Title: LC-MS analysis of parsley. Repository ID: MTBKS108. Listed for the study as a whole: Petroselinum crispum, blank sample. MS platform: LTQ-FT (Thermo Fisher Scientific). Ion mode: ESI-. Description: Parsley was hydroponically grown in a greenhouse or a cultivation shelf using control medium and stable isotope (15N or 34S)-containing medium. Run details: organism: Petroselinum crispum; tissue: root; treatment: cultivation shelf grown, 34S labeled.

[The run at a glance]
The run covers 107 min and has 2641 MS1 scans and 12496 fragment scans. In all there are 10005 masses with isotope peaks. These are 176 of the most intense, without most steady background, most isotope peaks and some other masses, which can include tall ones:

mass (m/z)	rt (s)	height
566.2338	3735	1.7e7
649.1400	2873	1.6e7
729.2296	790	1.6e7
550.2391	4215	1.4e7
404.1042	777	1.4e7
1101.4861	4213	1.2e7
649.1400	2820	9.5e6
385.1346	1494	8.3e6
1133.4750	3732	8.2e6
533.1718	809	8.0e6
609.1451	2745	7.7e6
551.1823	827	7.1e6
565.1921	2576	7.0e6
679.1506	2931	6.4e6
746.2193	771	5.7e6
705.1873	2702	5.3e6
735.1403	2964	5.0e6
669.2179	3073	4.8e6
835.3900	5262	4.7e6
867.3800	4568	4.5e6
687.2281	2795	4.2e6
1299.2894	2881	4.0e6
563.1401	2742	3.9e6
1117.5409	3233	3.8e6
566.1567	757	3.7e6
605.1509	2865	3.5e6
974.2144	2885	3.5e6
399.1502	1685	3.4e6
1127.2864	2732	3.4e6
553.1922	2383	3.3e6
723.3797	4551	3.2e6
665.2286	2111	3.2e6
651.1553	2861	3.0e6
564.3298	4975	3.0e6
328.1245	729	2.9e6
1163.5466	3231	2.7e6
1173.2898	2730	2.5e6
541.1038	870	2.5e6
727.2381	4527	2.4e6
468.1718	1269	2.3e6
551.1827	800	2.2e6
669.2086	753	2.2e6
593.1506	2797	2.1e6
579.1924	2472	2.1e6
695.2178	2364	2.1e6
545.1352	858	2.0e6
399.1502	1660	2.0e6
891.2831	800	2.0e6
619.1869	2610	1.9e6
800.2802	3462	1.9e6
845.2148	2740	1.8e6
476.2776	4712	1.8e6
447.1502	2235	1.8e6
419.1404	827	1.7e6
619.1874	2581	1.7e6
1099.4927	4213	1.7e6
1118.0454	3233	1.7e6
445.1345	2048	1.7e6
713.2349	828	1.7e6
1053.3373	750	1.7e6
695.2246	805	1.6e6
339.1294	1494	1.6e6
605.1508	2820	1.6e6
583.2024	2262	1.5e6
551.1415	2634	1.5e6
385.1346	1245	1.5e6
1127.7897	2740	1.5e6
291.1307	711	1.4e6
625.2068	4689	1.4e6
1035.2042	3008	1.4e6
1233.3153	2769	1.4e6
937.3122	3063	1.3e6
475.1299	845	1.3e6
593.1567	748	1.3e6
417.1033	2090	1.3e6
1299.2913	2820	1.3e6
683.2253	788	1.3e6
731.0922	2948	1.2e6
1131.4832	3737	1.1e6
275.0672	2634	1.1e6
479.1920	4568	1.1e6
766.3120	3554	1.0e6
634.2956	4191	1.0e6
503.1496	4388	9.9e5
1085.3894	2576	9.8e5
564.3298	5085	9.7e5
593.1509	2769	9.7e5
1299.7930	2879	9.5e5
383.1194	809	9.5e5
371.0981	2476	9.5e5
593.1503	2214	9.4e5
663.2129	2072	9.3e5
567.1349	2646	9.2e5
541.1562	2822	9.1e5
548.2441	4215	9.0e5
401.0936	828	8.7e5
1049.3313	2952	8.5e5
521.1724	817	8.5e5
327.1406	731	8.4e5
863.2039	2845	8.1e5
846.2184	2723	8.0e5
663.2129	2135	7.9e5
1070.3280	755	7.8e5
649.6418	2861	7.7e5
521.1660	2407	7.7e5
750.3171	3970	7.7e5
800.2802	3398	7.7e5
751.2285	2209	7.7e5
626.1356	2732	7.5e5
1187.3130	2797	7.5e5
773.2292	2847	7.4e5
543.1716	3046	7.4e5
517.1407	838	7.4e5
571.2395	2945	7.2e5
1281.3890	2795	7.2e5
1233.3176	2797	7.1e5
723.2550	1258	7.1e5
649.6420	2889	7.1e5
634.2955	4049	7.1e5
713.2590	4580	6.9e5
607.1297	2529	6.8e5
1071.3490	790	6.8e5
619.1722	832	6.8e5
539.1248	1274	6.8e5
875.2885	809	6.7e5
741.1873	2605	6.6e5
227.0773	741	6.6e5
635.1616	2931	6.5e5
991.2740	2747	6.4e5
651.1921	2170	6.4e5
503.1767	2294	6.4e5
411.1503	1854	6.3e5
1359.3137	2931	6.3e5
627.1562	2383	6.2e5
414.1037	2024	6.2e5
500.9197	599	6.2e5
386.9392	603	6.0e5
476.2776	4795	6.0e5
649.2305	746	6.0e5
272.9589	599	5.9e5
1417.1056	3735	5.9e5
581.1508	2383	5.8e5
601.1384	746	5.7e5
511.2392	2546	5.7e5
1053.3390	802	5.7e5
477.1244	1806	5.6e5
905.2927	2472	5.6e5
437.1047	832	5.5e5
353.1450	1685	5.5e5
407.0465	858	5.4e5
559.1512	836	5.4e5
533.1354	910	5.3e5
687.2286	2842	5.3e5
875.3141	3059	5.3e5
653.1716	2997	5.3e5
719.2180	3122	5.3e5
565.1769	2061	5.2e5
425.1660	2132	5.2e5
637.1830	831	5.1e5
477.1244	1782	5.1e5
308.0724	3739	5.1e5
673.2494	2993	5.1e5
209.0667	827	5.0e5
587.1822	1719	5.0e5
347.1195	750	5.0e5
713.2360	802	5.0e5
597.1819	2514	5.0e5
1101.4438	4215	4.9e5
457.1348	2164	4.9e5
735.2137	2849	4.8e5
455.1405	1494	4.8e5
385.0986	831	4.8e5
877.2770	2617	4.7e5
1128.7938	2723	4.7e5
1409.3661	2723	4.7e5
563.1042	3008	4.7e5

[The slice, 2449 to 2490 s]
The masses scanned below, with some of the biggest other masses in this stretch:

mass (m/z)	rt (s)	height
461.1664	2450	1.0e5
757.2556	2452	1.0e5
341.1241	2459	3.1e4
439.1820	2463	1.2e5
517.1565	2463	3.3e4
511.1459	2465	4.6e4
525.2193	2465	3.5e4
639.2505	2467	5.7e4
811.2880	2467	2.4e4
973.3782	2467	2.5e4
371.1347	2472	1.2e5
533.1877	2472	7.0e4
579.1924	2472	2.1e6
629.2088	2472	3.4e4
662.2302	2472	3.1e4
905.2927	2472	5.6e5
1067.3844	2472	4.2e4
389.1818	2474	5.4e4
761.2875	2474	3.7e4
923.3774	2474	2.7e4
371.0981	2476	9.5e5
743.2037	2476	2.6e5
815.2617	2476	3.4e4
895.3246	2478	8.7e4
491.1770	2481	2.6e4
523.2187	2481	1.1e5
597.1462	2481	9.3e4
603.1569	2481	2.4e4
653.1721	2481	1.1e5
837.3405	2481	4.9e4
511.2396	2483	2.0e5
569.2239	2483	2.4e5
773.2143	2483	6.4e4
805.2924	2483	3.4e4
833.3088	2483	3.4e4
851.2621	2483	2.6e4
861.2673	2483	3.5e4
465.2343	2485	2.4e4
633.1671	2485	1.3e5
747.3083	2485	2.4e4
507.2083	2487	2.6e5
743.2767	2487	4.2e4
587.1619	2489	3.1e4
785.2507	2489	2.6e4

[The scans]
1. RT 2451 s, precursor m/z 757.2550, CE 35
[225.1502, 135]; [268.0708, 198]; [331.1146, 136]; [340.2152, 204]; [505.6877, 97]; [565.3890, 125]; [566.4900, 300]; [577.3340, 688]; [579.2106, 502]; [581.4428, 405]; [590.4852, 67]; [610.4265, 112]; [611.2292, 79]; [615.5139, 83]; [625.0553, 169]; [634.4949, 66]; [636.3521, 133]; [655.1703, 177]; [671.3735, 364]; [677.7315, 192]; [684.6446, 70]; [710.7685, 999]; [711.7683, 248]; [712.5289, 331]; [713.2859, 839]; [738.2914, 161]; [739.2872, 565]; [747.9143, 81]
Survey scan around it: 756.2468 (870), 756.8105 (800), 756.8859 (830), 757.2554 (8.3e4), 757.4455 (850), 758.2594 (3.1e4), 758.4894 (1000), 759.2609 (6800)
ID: Best ion formula, uncertain: C34H45O19-. Some main peaks are unassigned, so the spectrum may be mixed.

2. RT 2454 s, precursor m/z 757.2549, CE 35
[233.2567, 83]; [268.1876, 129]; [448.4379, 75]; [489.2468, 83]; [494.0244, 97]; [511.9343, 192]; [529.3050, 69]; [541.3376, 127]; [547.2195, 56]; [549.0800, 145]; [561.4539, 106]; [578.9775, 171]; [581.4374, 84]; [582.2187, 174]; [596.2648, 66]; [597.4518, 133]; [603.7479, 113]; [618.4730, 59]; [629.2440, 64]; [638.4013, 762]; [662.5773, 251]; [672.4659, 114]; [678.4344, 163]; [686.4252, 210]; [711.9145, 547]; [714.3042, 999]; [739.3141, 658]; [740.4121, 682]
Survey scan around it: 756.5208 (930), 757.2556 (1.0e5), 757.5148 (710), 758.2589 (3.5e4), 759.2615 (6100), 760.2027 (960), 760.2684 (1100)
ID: Best ion formula, uncertain: C34H45O19-. Some main peaks are unassigned, so the spectrum may be mixed.

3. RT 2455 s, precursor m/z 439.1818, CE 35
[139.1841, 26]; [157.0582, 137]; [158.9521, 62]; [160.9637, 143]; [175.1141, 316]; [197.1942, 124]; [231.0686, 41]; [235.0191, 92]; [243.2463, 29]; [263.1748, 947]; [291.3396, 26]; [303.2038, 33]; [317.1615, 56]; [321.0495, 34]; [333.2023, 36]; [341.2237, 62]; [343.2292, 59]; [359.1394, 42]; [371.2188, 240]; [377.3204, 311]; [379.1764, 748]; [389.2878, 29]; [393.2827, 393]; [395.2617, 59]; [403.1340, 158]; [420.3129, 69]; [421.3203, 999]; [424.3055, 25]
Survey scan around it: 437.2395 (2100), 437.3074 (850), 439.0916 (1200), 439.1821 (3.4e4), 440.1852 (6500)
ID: Best ion formula, uncertain: C18H31O12-. A better scan would help confirm this. Some main peaks are unassigned, so the spectrum may be mixed.

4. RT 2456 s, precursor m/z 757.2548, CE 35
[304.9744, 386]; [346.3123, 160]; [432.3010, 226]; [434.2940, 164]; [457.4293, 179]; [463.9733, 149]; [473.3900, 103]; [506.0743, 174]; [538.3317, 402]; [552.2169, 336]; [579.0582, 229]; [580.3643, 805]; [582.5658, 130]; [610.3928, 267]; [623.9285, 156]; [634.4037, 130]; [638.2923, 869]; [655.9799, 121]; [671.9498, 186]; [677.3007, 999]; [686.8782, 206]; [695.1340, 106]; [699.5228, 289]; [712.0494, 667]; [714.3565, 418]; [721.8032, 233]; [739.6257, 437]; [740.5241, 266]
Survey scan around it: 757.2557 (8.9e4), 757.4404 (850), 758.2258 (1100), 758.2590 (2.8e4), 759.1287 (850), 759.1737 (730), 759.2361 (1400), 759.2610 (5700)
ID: Best ion formula, uncertain: C34H45O19-. A better scan would help confirm this. Some main peaks are unassigned, so the spectrum may be mixed.

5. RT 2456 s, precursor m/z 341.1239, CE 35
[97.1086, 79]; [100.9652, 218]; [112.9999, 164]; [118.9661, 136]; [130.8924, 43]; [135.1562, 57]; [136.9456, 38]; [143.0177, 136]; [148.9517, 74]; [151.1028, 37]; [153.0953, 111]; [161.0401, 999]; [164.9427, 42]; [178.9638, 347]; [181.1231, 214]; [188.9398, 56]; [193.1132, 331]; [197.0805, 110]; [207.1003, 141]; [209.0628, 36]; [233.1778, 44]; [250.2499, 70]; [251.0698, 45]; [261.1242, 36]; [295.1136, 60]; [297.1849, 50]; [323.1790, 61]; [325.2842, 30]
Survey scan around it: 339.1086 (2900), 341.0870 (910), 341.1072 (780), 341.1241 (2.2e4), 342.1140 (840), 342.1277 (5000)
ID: Best ion formula, uncertain: C16H21O8-. Some main peaks are unassigned, so the spectrum may be mixed.

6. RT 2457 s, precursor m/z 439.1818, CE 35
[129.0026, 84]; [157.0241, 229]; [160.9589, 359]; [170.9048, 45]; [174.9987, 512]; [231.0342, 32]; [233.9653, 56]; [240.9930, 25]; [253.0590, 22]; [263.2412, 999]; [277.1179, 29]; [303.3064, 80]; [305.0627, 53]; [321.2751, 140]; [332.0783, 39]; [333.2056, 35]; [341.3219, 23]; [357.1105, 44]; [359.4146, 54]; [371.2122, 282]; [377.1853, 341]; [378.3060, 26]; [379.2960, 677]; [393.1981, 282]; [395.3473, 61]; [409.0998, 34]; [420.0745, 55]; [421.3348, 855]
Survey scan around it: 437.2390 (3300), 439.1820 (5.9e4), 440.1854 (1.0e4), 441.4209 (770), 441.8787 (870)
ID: Best ion formula, uncertain: C18H31O12-. A better scan would help confirm this. Some main peaks are unassigned, so the spectrum may be mixed.

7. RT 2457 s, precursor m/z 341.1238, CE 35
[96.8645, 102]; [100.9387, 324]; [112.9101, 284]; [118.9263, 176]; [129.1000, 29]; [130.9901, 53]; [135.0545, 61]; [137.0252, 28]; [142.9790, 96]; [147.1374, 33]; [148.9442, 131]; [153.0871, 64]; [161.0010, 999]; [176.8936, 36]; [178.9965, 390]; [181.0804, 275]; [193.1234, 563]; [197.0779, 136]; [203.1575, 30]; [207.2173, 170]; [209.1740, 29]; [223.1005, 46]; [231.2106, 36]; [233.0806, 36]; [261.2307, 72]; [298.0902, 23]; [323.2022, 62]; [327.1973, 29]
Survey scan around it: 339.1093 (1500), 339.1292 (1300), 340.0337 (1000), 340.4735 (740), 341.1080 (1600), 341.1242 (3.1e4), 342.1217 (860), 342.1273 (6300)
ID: Best ion formula, uncertain: C16H21O8-. May be an in-source fragment. Some main peaks are unassigned, so the spectrum may be mixed.

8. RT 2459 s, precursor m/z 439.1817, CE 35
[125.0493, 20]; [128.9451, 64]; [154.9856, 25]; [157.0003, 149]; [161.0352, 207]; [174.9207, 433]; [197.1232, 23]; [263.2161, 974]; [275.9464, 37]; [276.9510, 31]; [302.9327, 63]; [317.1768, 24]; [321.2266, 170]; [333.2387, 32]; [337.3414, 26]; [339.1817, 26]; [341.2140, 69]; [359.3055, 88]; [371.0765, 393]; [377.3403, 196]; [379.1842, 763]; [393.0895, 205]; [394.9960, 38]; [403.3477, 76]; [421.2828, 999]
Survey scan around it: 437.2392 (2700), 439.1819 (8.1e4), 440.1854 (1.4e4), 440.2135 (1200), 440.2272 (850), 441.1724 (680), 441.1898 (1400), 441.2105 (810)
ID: Best ion formula, uncertain: C18H31O12-. A better scan would help confirm this. Some main peaks are unassigned, so the spectrum may be mixed.

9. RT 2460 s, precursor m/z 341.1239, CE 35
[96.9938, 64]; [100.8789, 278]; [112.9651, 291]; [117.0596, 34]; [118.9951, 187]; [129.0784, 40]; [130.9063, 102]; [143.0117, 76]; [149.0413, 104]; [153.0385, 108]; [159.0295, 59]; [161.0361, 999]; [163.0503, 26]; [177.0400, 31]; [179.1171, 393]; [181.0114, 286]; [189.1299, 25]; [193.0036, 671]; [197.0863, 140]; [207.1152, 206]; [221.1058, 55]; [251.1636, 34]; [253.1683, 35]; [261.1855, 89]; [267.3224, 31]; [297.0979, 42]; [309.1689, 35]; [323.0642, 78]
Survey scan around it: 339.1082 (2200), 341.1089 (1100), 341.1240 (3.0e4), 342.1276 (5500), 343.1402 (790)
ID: Best ion formula, uncertain: C16H21O8-. May be an in-source fragment. Some main peaks are unassigned, so the spectrum may be mixed.

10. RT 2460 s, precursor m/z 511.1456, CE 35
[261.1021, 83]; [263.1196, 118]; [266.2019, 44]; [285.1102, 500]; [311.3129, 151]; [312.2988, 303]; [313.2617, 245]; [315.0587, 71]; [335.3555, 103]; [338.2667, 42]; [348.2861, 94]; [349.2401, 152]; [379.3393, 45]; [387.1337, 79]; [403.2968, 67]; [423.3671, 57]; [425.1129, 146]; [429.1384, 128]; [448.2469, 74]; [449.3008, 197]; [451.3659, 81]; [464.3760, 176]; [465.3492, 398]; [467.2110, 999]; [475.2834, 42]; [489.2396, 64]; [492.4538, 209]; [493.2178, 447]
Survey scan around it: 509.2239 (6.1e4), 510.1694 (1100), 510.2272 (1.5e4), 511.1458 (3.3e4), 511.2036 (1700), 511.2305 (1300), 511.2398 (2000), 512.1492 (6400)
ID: Best ion formula, uncertain: C23H27O13-. Some main peaks are unassigned, so the spectrum may be mixed.

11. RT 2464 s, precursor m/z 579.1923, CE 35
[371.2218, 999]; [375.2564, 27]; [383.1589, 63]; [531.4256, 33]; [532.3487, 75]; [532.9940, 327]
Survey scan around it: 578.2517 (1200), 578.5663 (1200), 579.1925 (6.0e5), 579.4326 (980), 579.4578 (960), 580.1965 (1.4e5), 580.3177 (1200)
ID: Best ion formula, uncertain: C24H35O16-. A better scan would help confirm this. Estimated probability 0.81.

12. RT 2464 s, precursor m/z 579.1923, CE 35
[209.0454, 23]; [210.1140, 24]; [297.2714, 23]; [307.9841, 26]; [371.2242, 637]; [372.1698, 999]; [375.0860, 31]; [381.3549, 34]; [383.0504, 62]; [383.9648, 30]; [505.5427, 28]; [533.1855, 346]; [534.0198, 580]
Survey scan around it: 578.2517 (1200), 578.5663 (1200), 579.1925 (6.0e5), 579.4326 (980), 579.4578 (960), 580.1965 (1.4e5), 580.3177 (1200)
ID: Best ion formula, uncertain: C24H35O16-. A better scan would help confirm this.

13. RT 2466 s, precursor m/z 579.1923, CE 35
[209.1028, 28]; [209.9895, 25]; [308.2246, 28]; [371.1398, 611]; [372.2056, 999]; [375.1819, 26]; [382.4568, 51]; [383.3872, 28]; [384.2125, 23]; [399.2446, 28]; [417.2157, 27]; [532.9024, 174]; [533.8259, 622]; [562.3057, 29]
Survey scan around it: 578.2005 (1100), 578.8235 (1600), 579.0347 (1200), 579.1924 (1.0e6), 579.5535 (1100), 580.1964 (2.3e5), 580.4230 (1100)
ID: Best ion formula, uncertain: C24H35O16-. A better scan would help confirm this. Some main peaks are unassigned, so the spectrum may be mixed.

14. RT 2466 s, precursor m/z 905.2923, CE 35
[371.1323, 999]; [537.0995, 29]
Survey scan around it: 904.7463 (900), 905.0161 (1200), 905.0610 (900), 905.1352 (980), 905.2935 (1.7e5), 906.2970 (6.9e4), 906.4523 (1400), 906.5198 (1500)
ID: Best ion formula, uncertain: C39H53O24-.

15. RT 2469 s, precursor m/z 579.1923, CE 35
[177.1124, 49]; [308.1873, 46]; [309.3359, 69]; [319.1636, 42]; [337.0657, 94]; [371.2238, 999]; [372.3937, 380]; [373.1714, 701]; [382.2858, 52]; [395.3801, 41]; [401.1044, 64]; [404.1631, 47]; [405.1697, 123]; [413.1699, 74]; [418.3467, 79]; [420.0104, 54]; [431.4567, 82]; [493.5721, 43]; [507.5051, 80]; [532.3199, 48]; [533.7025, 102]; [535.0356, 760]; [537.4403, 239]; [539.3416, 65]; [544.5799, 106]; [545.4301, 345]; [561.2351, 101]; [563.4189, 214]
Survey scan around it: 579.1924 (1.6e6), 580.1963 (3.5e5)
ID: Best ion formula, uncertain: C24H35O16-. Some main peaks are unassigned, so the spectrum may be mixed.

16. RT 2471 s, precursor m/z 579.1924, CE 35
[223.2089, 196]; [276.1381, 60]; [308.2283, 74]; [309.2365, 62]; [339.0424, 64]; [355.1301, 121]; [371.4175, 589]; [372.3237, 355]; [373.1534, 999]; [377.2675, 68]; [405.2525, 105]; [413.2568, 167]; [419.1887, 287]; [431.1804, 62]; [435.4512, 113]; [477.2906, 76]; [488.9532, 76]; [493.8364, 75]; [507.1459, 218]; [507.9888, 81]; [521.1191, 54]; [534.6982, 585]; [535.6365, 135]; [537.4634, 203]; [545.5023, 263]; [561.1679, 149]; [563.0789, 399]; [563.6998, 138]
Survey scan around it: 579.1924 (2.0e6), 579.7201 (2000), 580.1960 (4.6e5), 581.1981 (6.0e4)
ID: Best ion formula, uncertain: C24H35O16-. Some main peaks are unassigned, so the spectrum may be mixed.

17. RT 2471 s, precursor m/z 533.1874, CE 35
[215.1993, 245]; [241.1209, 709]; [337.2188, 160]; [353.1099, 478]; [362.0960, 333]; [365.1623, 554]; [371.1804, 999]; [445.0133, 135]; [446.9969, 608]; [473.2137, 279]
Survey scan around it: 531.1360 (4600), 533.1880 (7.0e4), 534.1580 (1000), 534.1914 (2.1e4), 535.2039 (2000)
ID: Appears at about the same time as scan 11, and the two masses fit one molecule, C23H34O14, as [M+HCOO]- there and [M-H]- here. That would make the ion C23H33O14-.

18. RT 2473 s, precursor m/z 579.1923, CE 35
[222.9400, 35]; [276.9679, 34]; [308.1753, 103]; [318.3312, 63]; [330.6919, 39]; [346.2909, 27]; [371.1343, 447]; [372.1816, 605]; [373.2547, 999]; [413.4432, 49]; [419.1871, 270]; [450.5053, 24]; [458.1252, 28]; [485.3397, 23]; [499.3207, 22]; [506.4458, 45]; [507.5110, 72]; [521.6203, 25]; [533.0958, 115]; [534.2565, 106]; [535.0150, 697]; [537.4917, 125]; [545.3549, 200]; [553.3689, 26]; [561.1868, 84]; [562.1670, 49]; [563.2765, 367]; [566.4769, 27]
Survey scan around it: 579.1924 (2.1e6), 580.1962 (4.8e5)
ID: Best ion formula, uncertain: C24H35O16-. A better scan would help confirm this. Some main peaks are unassigned, so the spectrum may be mixed.

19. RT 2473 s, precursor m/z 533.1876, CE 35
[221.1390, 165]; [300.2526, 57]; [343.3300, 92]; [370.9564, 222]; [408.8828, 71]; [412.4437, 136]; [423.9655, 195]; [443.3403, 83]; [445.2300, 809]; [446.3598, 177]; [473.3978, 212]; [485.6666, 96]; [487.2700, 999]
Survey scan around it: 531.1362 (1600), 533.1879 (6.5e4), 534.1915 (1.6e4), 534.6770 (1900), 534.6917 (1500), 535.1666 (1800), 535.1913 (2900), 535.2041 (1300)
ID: Comes out with scan 11, and the two masses fit one molecule, C23H34O14, as [M+HCOO]- there and [M-H]- here. So this ion is probably C23H33O14-.

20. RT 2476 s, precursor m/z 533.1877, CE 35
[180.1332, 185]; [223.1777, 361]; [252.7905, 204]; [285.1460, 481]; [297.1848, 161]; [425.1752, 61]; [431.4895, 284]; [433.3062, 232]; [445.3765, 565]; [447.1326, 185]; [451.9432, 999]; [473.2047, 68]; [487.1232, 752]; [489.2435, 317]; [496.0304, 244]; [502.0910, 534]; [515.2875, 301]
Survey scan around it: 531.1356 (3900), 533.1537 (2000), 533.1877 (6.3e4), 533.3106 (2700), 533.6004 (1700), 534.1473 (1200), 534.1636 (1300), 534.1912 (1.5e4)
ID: This mass peaks at the same time as that of scan 11, and the two masses fit one molecule, C23H34O14, as [M+HCOO]- there and [M-H]- here. So this ion is probably C23H33O14-.

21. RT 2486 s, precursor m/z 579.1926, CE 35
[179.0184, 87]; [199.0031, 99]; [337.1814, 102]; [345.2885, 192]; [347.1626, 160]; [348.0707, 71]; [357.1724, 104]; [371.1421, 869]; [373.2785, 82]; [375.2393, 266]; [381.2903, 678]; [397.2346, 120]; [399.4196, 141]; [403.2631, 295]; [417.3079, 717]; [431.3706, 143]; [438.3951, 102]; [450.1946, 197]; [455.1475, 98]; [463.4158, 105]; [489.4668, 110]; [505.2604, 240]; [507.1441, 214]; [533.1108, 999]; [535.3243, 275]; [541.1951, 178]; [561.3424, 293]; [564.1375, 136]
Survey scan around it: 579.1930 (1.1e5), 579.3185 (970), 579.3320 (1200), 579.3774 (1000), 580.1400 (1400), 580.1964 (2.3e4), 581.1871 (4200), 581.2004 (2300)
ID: Best ion formula, uncertain: C24H35O16-. Some main peaks are unassigned, so the spectrum may be mixed.

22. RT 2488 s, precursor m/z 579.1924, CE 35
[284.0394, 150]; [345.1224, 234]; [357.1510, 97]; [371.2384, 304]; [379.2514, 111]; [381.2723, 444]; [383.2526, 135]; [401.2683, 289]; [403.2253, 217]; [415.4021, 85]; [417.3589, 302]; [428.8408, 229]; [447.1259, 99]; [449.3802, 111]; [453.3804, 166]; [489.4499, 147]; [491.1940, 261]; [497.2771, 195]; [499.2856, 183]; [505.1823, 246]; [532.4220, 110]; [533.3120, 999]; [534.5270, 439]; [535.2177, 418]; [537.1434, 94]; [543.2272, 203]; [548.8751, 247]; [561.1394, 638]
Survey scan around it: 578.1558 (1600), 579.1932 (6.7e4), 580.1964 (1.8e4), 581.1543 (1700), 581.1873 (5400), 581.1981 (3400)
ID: Best ion formula, uncertain: C24H35O16-. A better scan would help confirm this. Some main peaks are unassigned, so the spectrum may be mixed.

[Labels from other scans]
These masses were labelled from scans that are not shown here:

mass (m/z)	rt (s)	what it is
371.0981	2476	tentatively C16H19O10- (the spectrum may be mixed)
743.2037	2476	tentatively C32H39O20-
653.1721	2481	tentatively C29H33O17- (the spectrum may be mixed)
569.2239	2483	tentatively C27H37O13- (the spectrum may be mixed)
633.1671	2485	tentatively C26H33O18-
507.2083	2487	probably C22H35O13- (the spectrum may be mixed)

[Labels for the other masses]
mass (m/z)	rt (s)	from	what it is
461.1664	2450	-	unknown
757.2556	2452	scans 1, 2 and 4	tentatively C34H45O19- (the spectrum may be mixed)
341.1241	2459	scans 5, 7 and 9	tentatively C16H21O8- (the spectrum may be mixed)
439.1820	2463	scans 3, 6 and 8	tentatively C18H31O12- (the spectrum may be mixed)
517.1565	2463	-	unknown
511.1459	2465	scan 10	tentatively C23H27O13- (the spectrum may be mixed)
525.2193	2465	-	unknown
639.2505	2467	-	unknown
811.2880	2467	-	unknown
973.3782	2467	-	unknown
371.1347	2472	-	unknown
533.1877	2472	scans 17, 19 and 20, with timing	probably [M-H]- of the molecule that gives 579.1924 (tentatively C23H34O14)
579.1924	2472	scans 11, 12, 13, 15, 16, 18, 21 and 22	tentatively C24H35O16-, which with 533.1877 and 1067.3844 fits [M+HCOO]- of C23H34O14
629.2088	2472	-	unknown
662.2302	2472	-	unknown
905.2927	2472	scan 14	tentatively C39H53O24-
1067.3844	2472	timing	probably [2M-H]- of the molecule that gives 579.1924 (tentatively C23H34O14)
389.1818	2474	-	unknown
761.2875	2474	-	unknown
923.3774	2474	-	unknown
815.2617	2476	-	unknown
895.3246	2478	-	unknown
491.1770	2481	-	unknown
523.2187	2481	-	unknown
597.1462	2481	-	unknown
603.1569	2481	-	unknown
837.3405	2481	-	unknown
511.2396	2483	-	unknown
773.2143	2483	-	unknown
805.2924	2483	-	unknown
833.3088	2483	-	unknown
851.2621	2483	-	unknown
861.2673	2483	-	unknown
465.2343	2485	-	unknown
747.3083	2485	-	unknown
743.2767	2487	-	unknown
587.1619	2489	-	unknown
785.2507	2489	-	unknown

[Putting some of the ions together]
- At 2472 s, 3 masses probably come from one molecule, C23H34O14: 579.1924 [M+HCOO]-, 533.1877 [M-H]- and 1067.3844 [2M-H]-.